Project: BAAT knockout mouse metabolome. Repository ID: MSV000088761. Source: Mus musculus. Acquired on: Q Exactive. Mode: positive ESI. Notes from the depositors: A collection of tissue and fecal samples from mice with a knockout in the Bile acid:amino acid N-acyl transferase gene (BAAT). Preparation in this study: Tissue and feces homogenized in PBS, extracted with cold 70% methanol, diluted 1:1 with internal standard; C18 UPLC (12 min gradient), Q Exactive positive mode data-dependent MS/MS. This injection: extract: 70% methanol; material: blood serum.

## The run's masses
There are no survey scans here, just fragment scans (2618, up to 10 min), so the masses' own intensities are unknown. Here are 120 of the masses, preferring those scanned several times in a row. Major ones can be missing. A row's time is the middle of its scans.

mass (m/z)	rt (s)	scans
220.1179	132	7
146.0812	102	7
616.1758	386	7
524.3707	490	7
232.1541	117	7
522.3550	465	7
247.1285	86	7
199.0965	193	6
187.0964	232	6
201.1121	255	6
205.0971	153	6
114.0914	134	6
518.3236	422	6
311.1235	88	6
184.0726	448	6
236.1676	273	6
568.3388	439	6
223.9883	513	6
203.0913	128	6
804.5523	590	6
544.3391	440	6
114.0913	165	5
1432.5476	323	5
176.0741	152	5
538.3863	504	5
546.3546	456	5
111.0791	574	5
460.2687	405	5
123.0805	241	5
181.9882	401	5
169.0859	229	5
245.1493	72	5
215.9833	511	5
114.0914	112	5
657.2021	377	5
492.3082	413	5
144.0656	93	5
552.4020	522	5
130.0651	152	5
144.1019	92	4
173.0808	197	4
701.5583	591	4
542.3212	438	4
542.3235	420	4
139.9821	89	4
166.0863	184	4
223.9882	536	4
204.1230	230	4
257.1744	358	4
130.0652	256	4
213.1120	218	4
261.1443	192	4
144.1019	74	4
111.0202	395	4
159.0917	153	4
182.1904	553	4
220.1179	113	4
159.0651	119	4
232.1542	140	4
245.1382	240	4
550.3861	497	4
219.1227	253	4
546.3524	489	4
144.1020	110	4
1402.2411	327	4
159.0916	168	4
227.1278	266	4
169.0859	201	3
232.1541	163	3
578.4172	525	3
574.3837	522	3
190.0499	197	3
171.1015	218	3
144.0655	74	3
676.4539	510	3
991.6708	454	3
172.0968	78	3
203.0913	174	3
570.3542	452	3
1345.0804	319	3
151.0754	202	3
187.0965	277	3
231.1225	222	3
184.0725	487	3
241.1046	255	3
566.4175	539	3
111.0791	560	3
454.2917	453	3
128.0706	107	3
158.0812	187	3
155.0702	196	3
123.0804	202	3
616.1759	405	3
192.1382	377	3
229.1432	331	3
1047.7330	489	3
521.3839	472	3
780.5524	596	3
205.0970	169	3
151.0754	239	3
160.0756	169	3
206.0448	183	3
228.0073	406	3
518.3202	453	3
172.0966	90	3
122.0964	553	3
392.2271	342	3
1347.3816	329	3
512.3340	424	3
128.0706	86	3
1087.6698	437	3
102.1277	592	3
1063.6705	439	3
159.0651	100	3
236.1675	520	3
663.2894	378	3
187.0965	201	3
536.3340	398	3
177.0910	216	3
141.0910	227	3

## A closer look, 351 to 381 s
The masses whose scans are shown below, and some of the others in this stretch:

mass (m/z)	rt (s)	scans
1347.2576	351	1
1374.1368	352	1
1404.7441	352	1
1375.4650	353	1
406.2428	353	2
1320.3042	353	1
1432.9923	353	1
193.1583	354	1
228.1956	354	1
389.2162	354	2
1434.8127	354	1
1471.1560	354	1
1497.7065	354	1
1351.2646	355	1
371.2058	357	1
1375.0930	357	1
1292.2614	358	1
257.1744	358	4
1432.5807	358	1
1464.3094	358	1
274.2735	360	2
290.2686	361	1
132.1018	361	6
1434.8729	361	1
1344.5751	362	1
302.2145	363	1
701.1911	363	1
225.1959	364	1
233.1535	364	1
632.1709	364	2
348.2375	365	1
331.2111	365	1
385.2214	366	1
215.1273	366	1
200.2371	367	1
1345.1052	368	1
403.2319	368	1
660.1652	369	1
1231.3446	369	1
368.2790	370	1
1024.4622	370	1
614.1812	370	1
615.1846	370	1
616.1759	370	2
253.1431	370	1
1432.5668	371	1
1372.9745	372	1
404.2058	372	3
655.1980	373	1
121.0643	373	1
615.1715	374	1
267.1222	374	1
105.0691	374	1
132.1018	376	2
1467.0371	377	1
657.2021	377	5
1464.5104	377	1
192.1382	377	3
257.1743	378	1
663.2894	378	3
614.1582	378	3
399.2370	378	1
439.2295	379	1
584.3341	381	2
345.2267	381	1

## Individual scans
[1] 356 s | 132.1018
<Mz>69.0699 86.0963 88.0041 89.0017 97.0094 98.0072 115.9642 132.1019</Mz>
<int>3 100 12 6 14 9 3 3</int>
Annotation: C6H14NO2+; most likely C6H13NO2 as [M+H]+. No structure assigned. (p = 1.00).
Assigned peaks:
- 86.0963 = C5H12N+ (loss of CH2O2)
- 132.1019 = C6H14NO2+ (precursor)
Ranked candidates for C6H13NO2 [M+H]+:
- Leucine, CC(C)CC(N)C(=O)O: 13%
- Isoleucine, CCC(C)C(N)C(=O)O: 6%
- Norleucine, CCCCC(N)C(=O)O: 4%
- other: 77%

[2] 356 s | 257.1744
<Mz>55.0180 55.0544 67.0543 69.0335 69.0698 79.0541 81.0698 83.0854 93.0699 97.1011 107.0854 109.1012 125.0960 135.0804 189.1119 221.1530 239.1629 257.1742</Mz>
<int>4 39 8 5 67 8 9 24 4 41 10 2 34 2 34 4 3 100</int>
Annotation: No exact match. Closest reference: Azelaic acid, O=C(O)CCCCCCCC(=O)O ([M+H]+ 189.1121), shifted by +68.0626 (+C5H8). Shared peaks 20, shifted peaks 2. Ion C14H25O4+, neutral C14H24O4. The scaffold is a hypothesis.
Assigned peaks:
- 55.0180 = C3H3O+
- 55.0544 = C4H7+
- 67.0543 = C5H7+
- 69.0335 = C4H5O+
- 69.0698 = C5H9+
- 79.0541 = C6H7+
- 81.0698 = C6H9+
- 83.0854 = C6H11+
- 93.0699 = C7H9+
- 97.1011 = C7H13+
- 107.0854 = C8H11+
- 125.0960 = C8H13O+
- 135.0804 = C9H11O+
- 189.1119 = C9H17O4+ (loss of C5H8)
- 221.1530 = C14H21O2+ (loss of 2 H2O)
- 257.1742 = C14H25O4+ (precursor)

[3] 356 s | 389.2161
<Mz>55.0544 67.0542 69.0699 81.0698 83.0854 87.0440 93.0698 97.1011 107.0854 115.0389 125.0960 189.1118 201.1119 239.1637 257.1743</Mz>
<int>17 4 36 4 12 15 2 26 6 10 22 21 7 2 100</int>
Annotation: C19H33O8+; most likely C19H32O8 as [M+H]+. No structure assigned. (p = 0.95).
Assigned peaks:
- 55.0544 = C4H7+
- 67.0542 = C5H7+
- 69.0699 = C5H9+
- 83.0854 = C6H11+
- 87.0440 = C4H7O2+
- 97.1011 = C7H13+
- 107.0854 = C8H11+
- 115.0389 = C5H7O3+
- 125.0960 = C8H13O+
- 189.1118 = C9H17O4+
- 201.1119 = C10H17O4+
- 257.1743 = C14H25O4+
Ranked candidates for C19H32O8 [M+H]+:
- CC(C)(COC(=O)CCCCCCCC(=O)O)COC(=O)CCCC(=O)O (in silico): 21%
- other: 79%

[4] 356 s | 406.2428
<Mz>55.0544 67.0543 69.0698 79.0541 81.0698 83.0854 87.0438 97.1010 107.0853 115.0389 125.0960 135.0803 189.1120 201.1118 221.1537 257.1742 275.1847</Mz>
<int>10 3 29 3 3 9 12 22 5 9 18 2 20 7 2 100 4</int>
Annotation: Comes out with scan 3, and the two masses fit one molecule, C19H32O8, as [M+H]+ there and [M+NH4]+ here. The ion is then C19H36NO8+.
Assigned peaks:
- 55.0544 = C4H7+
- 69.0698 = C5H9+
- 83.0854 = C6H11+
- 87.0438 = C4H7O2+
- 97.1010 = C7H13+
- 107.0853 = C8H11+
- 115.0389 = C5H7O3+
- 125.0960 = C8H13O+
- 189.1120 = C9H17O4+
- 201.1118 = C10H17O4+
- 257.1742 = C14H25O4+
- 275.1847 = C14H27O5+
Ranked candidates for C19H32O8 [M+NH4]+:
- CC(C)(COC(=O)CCCCCCCC(=O)O)COC(=O)CCCC(=O)O (in silico): 18%
- other: 82%

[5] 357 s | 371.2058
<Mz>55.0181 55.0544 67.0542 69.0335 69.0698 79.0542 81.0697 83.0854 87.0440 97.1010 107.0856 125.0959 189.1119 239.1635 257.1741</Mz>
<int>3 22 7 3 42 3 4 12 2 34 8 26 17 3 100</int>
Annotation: Elutes with scan 3, and the two masses fit one molecule, C19H32O8, as [M+H]+ there and [M+H-H2O]+ here. The ion is then C19H31O7+.
Assigned peaks:
- 55.0544 = C4H7+
- 67.0542 = C5H7+
- 69.0698 = C5H9+
- 81.0697 = C6H9+
- 83.0854 = C6H11+
- 97.1010 = C7H13+
- 107.0856 = C8H11+
- 125.0959 = C8H13O+
- 189.1119 = C9H17O4+
- 257.1741 = C14H25O4+

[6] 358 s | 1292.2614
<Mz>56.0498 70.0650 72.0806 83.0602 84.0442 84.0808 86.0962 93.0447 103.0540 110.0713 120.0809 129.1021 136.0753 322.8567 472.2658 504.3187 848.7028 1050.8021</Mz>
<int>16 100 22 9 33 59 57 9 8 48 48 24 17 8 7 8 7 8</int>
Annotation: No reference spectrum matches. Formula: undetermined. Fragments with one fitting formula: 136.0753 C8H10NO+, 129.1021 C6H13N2O+, 120.0809 C8H10N+, 110.0713 C5H8N3+, 103.0540 C8H7+, 93.0447 C5H5N2+, 86.0962 C5H12N+, 84.0808 C5H10N+, 84.0442 C4H6NO+, 83.0602 C4H7N2+, 72.0806 C4H10N+, 70.0650 C4H8N+, 56.0498 C3H6N+.

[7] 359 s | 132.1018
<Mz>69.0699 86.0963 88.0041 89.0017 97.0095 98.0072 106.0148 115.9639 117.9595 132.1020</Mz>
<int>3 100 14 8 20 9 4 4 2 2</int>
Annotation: C6H14NO2+; most likely C6H13NO2 as [M+H]+. No structure assigned. (p = 1.00). Class: Carboxylic acids and derivatives.
Assigned peaks:
- 86.0963 = C5H12N+ (loss of CH2O2)
- 132.1020 = C6H14NO2+ (precursor)
Ranked candidates for C6H13NO2 [M+H]+:
- Leucine, CC(C)CC(N)C(=O)O: 13%
- Isoleucine, CCC(C)C(N)C(=O)O: 6%
- Norleucine, CCCCC(N)C(=O)O: 4%
- other: 77%

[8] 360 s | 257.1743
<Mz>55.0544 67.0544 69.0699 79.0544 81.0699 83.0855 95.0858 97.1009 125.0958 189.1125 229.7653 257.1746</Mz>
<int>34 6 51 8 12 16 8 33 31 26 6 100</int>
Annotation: Composition C14H25O4+; not identified further. (p = 1.00).
Assigned peaks:
- 55.0544 = C4H7+
- 67.0544 = C5H7+
- 69.0699 = C5H9+
- 79.0544 = C6H7+
- 81.0699 = C6H9+
- 83.0855 = C6H11+
- 95.0858 = C7H11+
- 97.1009 = C7H13+
- 125.0958 = C8H13O+
- 189.1125 = C9H17O4+ (loss of C5H8)
- 257.1746 = C14H25O4+ (precursor)

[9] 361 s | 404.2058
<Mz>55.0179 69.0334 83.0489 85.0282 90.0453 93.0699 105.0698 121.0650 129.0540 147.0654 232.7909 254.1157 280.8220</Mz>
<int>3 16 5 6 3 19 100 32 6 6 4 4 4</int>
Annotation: C22H30NO6+; most likely C22H26O6 as [M+NH4]+. No structure assigned. (p = 0.96).
Assigned peaks:
- 69.0334 = C4H5O+
- 83.0489 = C5H7O+
- 85.0282 = C4H5O2+
- 93.0699 = C7H9+
- 105.0698 = C8H9+
- 121.0650 = C8H9O+
- 129.0540 = C6H9O3+
- 147.0654 = C6H11O4+
Ranked candidates for C22H26O6 [M+NH4]+:
- Cc1ccc(C2OC3COC(c4ccc(C)cc4)OC3C(C(O)CO)O2)cc1: 47%
- Cc1ccc(C2OCC(C(O)C(O)C3COC(c4ccc(C)cc4)O3)O2)cc1: 9%
- Cc1ccccc1C1OC2COC(c3ccccc3C)OC2C(C(O)CO)O1: 4%
- Cc1ccc(C2OCC(C3OC(c4ccc(C)cc4)OC3C(O)CO)O2)cc1: 3%
- other: 37%

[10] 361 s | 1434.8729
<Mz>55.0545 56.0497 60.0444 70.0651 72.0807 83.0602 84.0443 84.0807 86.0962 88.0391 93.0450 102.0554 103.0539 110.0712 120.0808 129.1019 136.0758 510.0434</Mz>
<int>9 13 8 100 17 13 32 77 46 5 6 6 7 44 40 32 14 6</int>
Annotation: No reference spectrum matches. Formula: undetermined. Fragments with one fitting formula: 136.0758 C8H10NO+, 129.1019 C6H13N2O+, 120.0808 C8H10N+, 110.0712 C5H8N3+, 103.0539 C8H7+, 102.0554 C4H8NO2+, 93.0450 C5H5N2+, 88.0391 C3H6NO2+, 86.0962 C5H12N+, 84.0807 C5H10N+, 84.0443 C4H6NO+, 83.0602 C4H7N2+, 72.0807 C4H10N+, 70.0651 C4H8N+, 60.0444 C2H6NO+, 56.0497 C3H6N+, 55.0545 C4H7+.

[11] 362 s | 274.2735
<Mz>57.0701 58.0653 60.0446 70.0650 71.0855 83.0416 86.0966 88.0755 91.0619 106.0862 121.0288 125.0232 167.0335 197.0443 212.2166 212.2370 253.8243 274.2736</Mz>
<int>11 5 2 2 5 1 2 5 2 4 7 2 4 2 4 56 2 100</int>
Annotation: C16H36NO2+; most likely C16H35NO2 as [M+H]+. No structure assigned. (p = 0.96).
Assigned peaks:
- 57.0701 = C4H9+
- 58.0653 = C3H8N+
- 71.0855 = C5H11+
- 88.0755 = C4H10NO+
- 106.0862 = C4H12NO2+
- 212.2370 = C14H30N+ (loss of C2H6O2)
- 274.2736 = C16H36NO2+ (precursor)
Ranked candidates for C16H35NO2 [M+H]+:
- 2-[2-(dodecylamino)ethoxy]ethanol, CCCCCCCCCCCCNCCOCCO: 8%
- Lauryldiethanolamine, CCCCCCCCCCCCN(CCO)CCO: 5%
- other: 87%

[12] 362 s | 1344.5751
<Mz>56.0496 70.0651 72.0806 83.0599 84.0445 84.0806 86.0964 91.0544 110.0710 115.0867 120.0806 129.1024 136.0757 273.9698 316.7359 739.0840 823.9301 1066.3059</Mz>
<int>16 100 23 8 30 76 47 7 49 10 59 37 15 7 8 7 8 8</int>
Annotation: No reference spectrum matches. Formula: undetermined. Fragments with one fitting formula: 136.0757 C8H10NO+, 129.1024 C6H13N2O+, 120.0806 C8H10N+, 115.0867 C5H11N2O+, 110.0710 C5H8N3+, 91.0544 C7H7+, 86.0964 C5H12N+, 84.0806 C5H10N+, 84.0445 C4H6NO+, 83.0599 C4H7N2+, 72.0806 C4H10N+, 70.0651 C4H8N+, 56.0496 C3H6N+.

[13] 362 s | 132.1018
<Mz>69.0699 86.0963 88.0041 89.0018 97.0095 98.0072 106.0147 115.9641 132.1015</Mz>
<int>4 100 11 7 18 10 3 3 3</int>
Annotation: C6H14NO2+; most likely C6H13NO2 as [M+H]+. No structure assigned. (p = 1.00). Class: Carboxylic acids and derivatives.
Assigned peaks:
- 69.0699 = C5H9+ (loss of CH5NO2)
- 86.0963 = C5H12N+ (loss of CH2O2)
- 132.1015 = C6H14NO2+ (precursor)
Ranked candidates for C6H13NO2 [M+H]+:
- Leucine, CC(C)CC(N)C(=O)O: 13%
- Isoleucine, CCC(C)C(N)C(=O)O: 6%
- Norleucine, CCCCC(N)C(=O)O: 4%
- other: 77%

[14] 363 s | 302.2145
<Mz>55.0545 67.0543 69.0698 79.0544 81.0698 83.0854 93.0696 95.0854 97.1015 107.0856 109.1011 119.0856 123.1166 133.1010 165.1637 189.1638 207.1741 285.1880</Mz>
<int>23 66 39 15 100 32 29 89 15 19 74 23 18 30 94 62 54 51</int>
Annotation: Ion formula probably C16H32NO2S+. (p = 0.81).
Assigned peaks:
- 55.0545 = C4H7+
- 67.0543 = C5H7+
- 69.0698 = C5H9+
- 79.0544 = C6H7+
- 81.0698 = C6H9+
- 83.0854 = C6H11+
- 93.0696 = C7H9+
- 95.0854 = C7H11+
- 97.1015 = C7H13+
- 107.0856 = C8H11+
- 109.1011 = C8H13+
- 119.0856 = C9H11+
- 123.1166 = C9H15+
- 133.1010 = C10H13+
- 165.1637 = C12H21+
- 189.1638 = C14H21+
- 207.1741 = C14H23O+
- 285.1880 = C16H29O2S+ (loss of NH3)

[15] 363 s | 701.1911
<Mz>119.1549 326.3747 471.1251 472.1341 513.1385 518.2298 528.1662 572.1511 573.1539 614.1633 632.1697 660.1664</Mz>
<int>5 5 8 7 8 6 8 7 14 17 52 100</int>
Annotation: Formula only (level 4): ion C31H36ClF2N2O12+; adduct uncertain.
Assigned peaks:
- 660.1664 = C29H33ClF2NO12+ (loss of C2H3N)

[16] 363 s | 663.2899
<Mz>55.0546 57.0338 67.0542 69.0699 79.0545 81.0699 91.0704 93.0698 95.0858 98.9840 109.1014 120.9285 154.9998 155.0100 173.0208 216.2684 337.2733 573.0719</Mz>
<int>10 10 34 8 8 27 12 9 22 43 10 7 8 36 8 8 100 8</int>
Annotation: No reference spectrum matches. Candidate ion formulas, none certain: C33H49ClNaO10+ 0.12. Fragments with one fitting formula: 109.1014 C8H13+, 95.0858 C7H11+, 93.0698 C7H9+, 81.0699 C6H9+, 79.0545 C6H7+, 69.0699 C5H9+, 67.0542 C5H7+, 57.0338 C3H5O+, 55.0546 C4H7+.

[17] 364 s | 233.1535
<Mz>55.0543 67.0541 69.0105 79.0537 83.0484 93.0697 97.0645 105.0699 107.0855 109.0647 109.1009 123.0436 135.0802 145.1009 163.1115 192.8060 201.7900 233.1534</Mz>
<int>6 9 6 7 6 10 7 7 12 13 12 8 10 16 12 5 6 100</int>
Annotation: Composition C15H21O2+; not identified further. (p = 0.99). Class: Prenol lipids.
Assigned peaks:
- 55.0543 = C4H7+
- 67.0541 = C5H7+
- 79.0537 = C6H7+
- 83.0484 = C5H7O+
- 93.0697 = C7H9+
- 97.0645 = C6H9O+
- 105.0699 = C8H9+
- 107.0855 = C8H11+
- 109.0647 = C7H9O+
- 109.1009 = C8H13+
- 123.0436 = C7H7O2+
- 135.0802 = C9H11O+ (loss of C6H10O)
- 145.1009 = C11H13+ (loss of C4H8O2)
- 163.1115 = C11H15O+ (loss of C4H6O)
- 233.1534 = C15H21O2+ (precursor)

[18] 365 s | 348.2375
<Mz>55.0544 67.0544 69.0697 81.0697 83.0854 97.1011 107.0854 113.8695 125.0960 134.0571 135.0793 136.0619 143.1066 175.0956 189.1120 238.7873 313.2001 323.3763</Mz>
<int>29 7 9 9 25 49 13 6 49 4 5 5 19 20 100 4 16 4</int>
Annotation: C17H34NO6+; most likely C17H30O6 as [M+NH4]+. No structure assigned. (p = 0.99). Class: Fatty Acyls.
Assigned peaks:
- 55.0544 = C4H7+
- 67.0544 = C5H7+
- 69.0697 = C5H9+
- 81.0697 = C6H9+
- 83.0854 = C6H11+
- 97.1011 = C7H13+
- 107.0854 = C8H11+
- 125.0960 = C8H13O+
- 143.1066 = C8H15O2+
- 175.0956 = C8H15O4+
- 189.1120 = C9H17O4+
- 313.2001 = C17H29O5+ (loss of H2O + NH3)
Ranked candidates for C17H30O6 [M+NH4]+:
- O=C(O)CCCCCCCOC(=O)CCCCCCCC(=O)O (in silico): 11%
- CCC(CCCC(=O)O)COC(=O)CCCCCCCC(=O)O (in silico): 5%
- CC(C)(CCCCOC(=O)CCCCC(C)(C)C(=O)O)C(=O)O: 3%
- other: 81%

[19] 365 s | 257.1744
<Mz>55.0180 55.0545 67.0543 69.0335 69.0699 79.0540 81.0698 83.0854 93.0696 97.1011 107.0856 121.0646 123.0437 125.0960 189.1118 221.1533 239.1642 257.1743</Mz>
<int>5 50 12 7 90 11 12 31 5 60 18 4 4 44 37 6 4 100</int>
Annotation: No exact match. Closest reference: Azelaic acid, O=C(O)CCCCCCCC(=O)O ([M+H]+ 189.1121), shifted by +68.0626 (+C5H8). (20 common, 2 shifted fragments) So [M+H]+ of C14H24O4. The link is tentative.
Assigned peaks:
- 55.0180 = C3H3O+
- 55.0545 = C4H7+
- 67.0543 = C5H7+
- 69.0335 = C4H5O+
- 69.0699 = C5H9+
- 79.0540 = C6H7+
- 81.0698 = C6H9+
- 83.0854 = C6H11+
- 93.0696 = C7H9+
- 97.1011 = C7H13+
- 107.0856 = C8H11+
- 125.0960 = C8H13O+
- 189.1118 = C9H17O4+ (loss of C5H8)
- 221.1533 = C14H21O2+ (loss of 2 H2O)
- 239.1642 = C14H23O3+ (loss of H2O)
- 257.1743 = C14H25O4+ (precursor)

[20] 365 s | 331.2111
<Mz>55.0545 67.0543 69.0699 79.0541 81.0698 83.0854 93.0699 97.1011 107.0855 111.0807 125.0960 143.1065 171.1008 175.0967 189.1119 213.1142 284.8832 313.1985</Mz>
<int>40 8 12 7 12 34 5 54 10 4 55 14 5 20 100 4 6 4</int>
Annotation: Elutes with scan 18, and the two masses fit one molecule, C17H30O6, as [M+NH4]+ there and [M+H]+ here. The ion is then C17H31O6+.
Assigned peaks:
- 55.0545 = C4H7+
- 67.0543 = C5H7+
- 69.0699 = C5H9+
- 79.0541 = C6H7+
- 81.0698 = C6H9+
- 83.0854 = C6H11+
- 93.0699 = C7H9+
- 97.1011 = C7H13+
- 107.0855 = C8H11+
- 125.0960 = C8H13O+
- 143.1065 = C8H15O2+
- 171.1008 = C9H15O3+
- 175.0967 = C8H15O4+
- 189.1119 = C9H17O4+
Ranked candidates for C17H30O6 [M+H]+:
- O=C(O)CCCCCCCOC(=O)CCCCCCCC(=O)O (in silico): 10%
- other: 90%

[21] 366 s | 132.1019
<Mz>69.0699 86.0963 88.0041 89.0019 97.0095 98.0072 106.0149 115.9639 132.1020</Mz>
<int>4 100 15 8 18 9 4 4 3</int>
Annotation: C6H14NO2+; most likely C6H13NO2 as [M+H]+. No structure assigned. (p = 1.00). Class: Carboxylic acids and derivatives.
Assigned peaks:
- 86.0963 = C5H12N+ (loss of CH2O2)
- 132.1020 = C6H14NO2+ (precursor)
Ranked candidates for C6H13NO2 [M+H]+:
- Leucine, CC(C)CC(N)C(=O)O: 13%
- Isoleucine, CCC(C)C(N)C(=O)O: 6%
- Norleucine, CCCCC(N)C(=O)O: 4%
- other: 77%

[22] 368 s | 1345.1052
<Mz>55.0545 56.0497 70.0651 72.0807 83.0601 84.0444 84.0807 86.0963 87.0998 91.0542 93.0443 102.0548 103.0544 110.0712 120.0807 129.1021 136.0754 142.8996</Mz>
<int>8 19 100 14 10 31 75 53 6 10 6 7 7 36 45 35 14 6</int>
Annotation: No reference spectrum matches. Formula: undetermined. Fragments with one fitting formula: 136.0754 C8H10NO+, 129.1021 C6H13N2O+, 120.0807 C8H10N+, 110.0712 C5H8N3+, 103.0544 C8H7+, 102.0548 C4H8NO2+, 93.0443 C5H5N2+, 91.0542 C7H7+, 86.0963 C5H12N+, 84.0807 C5H10N+, 84.0444 C4H6NO+, 83.0601 C4H7N2+, 72.0807 C4H10N+, 70.0651 C4H8N+, 56.0497 C3H6N+, 55.0545 C4H7+.

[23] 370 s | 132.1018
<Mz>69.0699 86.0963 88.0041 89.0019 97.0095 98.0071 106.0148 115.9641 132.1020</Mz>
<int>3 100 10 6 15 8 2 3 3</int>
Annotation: C6H14NO2+; most likely C6H13NO2 as [M+H]+. No structure assigned. (p = 1.00). Class: Carboxylic acids and derivatives.
Assigned peaks:
- 86.0963 = C5H12N+ (loss of CH2O2)
- 132.1020 = C6H14NO2+ (precursor)
Ranked candidates for C6H13NO2 [M+H]+:
- Leucine, CC(C)CC(N)C(=O)O: 13%
- Isoleucine, CCC(C)C(N)C(=O)O: 6%
- Norleucine, CCCCC(N)C(=O)O: 4%
- other: 77%

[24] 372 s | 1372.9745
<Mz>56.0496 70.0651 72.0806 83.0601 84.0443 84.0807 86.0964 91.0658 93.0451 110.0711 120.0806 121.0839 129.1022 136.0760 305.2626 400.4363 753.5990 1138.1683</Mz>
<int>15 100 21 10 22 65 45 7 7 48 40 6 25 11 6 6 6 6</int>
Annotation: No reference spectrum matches. Formula: undetermined. Fragments with one fitting formula: 136.0760 C8H10NO+, 129.1022 C6H13N2O+, 120.0806 C8H10N+, 110.0711 C5H8N3+, 93.0451 C5H5N2+, 86.0964 C5H12N+, 84.0807 C5H10N+, 84.0443 C4H6NO+, 83.0601 C4H7N2+, 72.0806 C4H10N+, 70.0651 C4H8N+, 56.0496 C3H6N+.

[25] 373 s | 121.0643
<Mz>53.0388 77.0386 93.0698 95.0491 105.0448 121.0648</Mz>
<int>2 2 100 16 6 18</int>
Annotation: Composition C8H9O+; not identified further. (p = 1.00).
Assigned peaks:
- 93.0698 = C7H9+ (loss of CO)
- 95.0491 = C6H7O+ (loss of C2H2)
- 121.0648 = C8H9O+ (precursor)

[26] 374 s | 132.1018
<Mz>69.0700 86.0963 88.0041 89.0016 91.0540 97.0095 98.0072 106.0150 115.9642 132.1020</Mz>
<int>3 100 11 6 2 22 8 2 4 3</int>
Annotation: C6H14NO2+; most likely C6H13NO2 as [M+H]+. No structure assigned. (p = 1.00). Class: Carboxylic acids and derivatives.
Assigned peaks:
- 86.0963 = C5H12N+ (loss of CH2O2)
- 132.1020 = C6H14NO2+ (precursor)
Ranked candidates for C6H13NO2 [M+H]+:
- Leucine, CC(C)CC(N)C(=O)O: 13%
- Isoleucine, CCC(C)C(N)C(=O)O: 6%
- Norleucine, CCCCC(N)C(=O)O: 4%
- other: 77%

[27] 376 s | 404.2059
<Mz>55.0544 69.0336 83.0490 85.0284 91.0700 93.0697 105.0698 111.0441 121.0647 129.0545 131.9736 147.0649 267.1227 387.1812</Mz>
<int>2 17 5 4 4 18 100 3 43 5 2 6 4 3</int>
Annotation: C22H30NO6+; most likely C22H26O6 as [M+NH4]+. No structure assigned. (p = 0.96).
Assigned peaks:
- 69.0336 = C4H5O+
- 83.0490 = C5H7O+
- 93.0697 = C7H9+
- 105.0698 = C8H9+
- 121.0647 = C8H9O+
- 129.0545 = C6H9O3+
- 147.0649 = C6H11O4+
- 267.1227 = C14H19O5+
Ranked candidates for C22H26O6 [M+NH4]+:
- Cc1ccc(C2OC3COC(c4ccc(C)cc4)OC3C(C(O)CO)O2)cc1: 47%
- Cc1ccc(C2OCC(C(O)C(O)C3COC(c4ccc(C)cc4)O3)O2)cc1: 9%
- Cc1ccccc1C1OC2COC(c3ccccc3C)OC2C(C(O)CO)O1: 4%
- Cc1ccc(C2OCC(C3OC(c4ccc(C)cc4)OC3C(O)CO)O2)cc1: 3%
- other: 37%

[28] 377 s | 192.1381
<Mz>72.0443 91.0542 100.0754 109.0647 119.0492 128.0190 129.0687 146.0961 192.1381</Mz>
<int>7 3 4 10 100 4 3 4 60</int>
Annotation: [M+H]+ of DEET (C12H17NO); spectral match. CCN(CC)C(=O)c1cccc(C)c1 Regioisomers cannot be ruled out by MS2.
Assigned peaks:
- 72.0443 = C3H6NO+
- 91.0542 = C7H7+ (*c1cccc(C)c1)
- 100.0754 = C5H10NO+ (*C(=O)N(CC)CC)
- 109.0647 = C7H9O+ (loss of C5H9N)
- 119.0492 = C8H7O+ (*C(=O)c1cccc(C)c1)
- 192.1381 = C12H18NO+ (precursor)

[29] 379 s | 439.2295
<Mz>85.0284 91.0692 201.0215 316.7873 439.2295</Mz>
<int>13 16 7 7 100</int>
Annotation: Composition C21H36NaO8+; not identified further. Another ion of the same compound would help confirm this.

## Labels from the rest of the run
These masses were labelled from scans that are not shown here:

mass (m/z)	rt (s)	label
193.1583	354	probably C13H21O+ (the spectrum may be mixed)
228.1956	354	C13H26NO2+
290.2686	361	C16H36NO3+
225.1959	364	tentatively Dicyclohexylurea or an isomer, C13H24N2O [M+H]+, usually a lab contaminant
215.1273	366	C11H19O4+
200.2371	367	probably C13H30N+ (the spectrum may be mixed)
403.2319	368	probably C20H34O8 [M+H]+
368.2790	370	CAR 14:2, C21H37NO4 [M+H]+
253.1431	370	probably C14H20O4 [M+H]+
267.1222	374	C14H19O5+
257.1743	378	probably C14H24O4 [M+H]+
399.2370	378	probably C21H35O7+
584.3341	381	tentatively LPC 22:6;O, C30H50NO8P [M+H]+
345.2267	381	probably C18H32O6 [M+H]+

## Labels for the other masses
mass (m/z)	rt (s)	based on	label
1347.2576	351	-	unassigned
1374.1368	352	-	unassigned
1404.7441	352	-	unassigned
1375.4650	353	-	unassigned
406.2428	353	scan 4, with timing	probably [M+NH4]+ of the molecule that gives 389.2162 (C19H32O8)
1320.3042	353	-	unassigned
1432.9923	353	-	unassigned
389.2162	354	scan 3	probably C19H32O8 [M+H]+
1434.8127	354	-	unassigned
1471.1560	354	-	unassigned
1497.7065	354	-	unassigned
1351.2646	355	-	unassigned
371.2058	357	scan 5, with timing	probably [M+H-H2O]+ of the molecule that gives 389.2162 (C19H32O8)
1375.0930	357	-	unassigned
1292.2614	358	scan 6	unassigned
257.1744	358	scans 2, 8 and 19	probably C14H24O4 [M+H]+
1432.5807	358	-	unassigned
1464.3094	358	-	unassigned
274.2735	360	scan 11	probably C16H35NO2 [M+H]+
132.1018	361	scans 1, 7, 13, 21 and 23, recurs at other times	probably C6H13NO2 [M+H]+ (perhaps background, or a peak's tail)
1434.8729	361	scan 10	unassigned
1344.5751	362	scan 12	unassigned
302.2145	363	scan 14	tentatively C16H32NO2S+
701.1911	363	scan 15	C31H36ClF2N2O12+
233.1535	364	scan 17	C15H21O2+
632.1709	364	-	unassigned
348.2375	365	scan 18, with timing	probably [M+NH4]+ of the molecule that gives 331.2111 (C17H30O6)
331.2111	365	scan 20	probably C17H30O6 [M+H]+
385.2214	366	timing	probably [M+H-H2O]+ of the molecule that gives 403.2319 (C20H34O8)
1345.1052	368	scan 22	unassigned
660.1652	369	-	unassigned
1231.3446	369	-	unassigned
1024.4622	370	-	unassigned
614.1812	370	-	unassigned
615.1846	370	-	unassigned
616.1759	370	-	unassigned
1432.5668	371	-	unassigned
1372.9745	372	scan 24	unassigned
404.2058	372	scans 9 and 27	probably C22H26O6 [M+NH4]+
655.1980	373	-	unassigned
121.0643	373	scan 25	C8H9O+
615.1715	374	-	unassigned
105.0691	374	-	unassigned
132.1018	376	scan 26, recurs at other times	probably C6H13NO2 [M+H]+ (perhaps background, or a peak's tail)
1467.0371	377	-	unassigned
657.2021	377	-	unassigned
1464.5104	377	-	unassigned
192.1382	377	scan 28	putatively DEET, C12H17NO [M+H]+
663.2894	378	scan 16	unassigned
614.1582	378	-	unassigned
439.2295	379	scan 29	probably C21H36NaO8+

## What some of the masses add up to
- At 354 s, 3 masses probably come from one molecule, C19H32O8: 389.2162 [M+H]+, 406.2428 [M+NH4]+ and 371.2058 [M+H-H2O]+.
- At 365 s, 2 masses probably come from one molecule, C17H30O6: 331.2111 [M+H]+ and 348.2375 [M+NH4]+.
- At 368 s, 2 masses probably come from one molecule, C20H34O8: 403.2319 [M+H]+ and 385.2214 [M+H-H2O]+.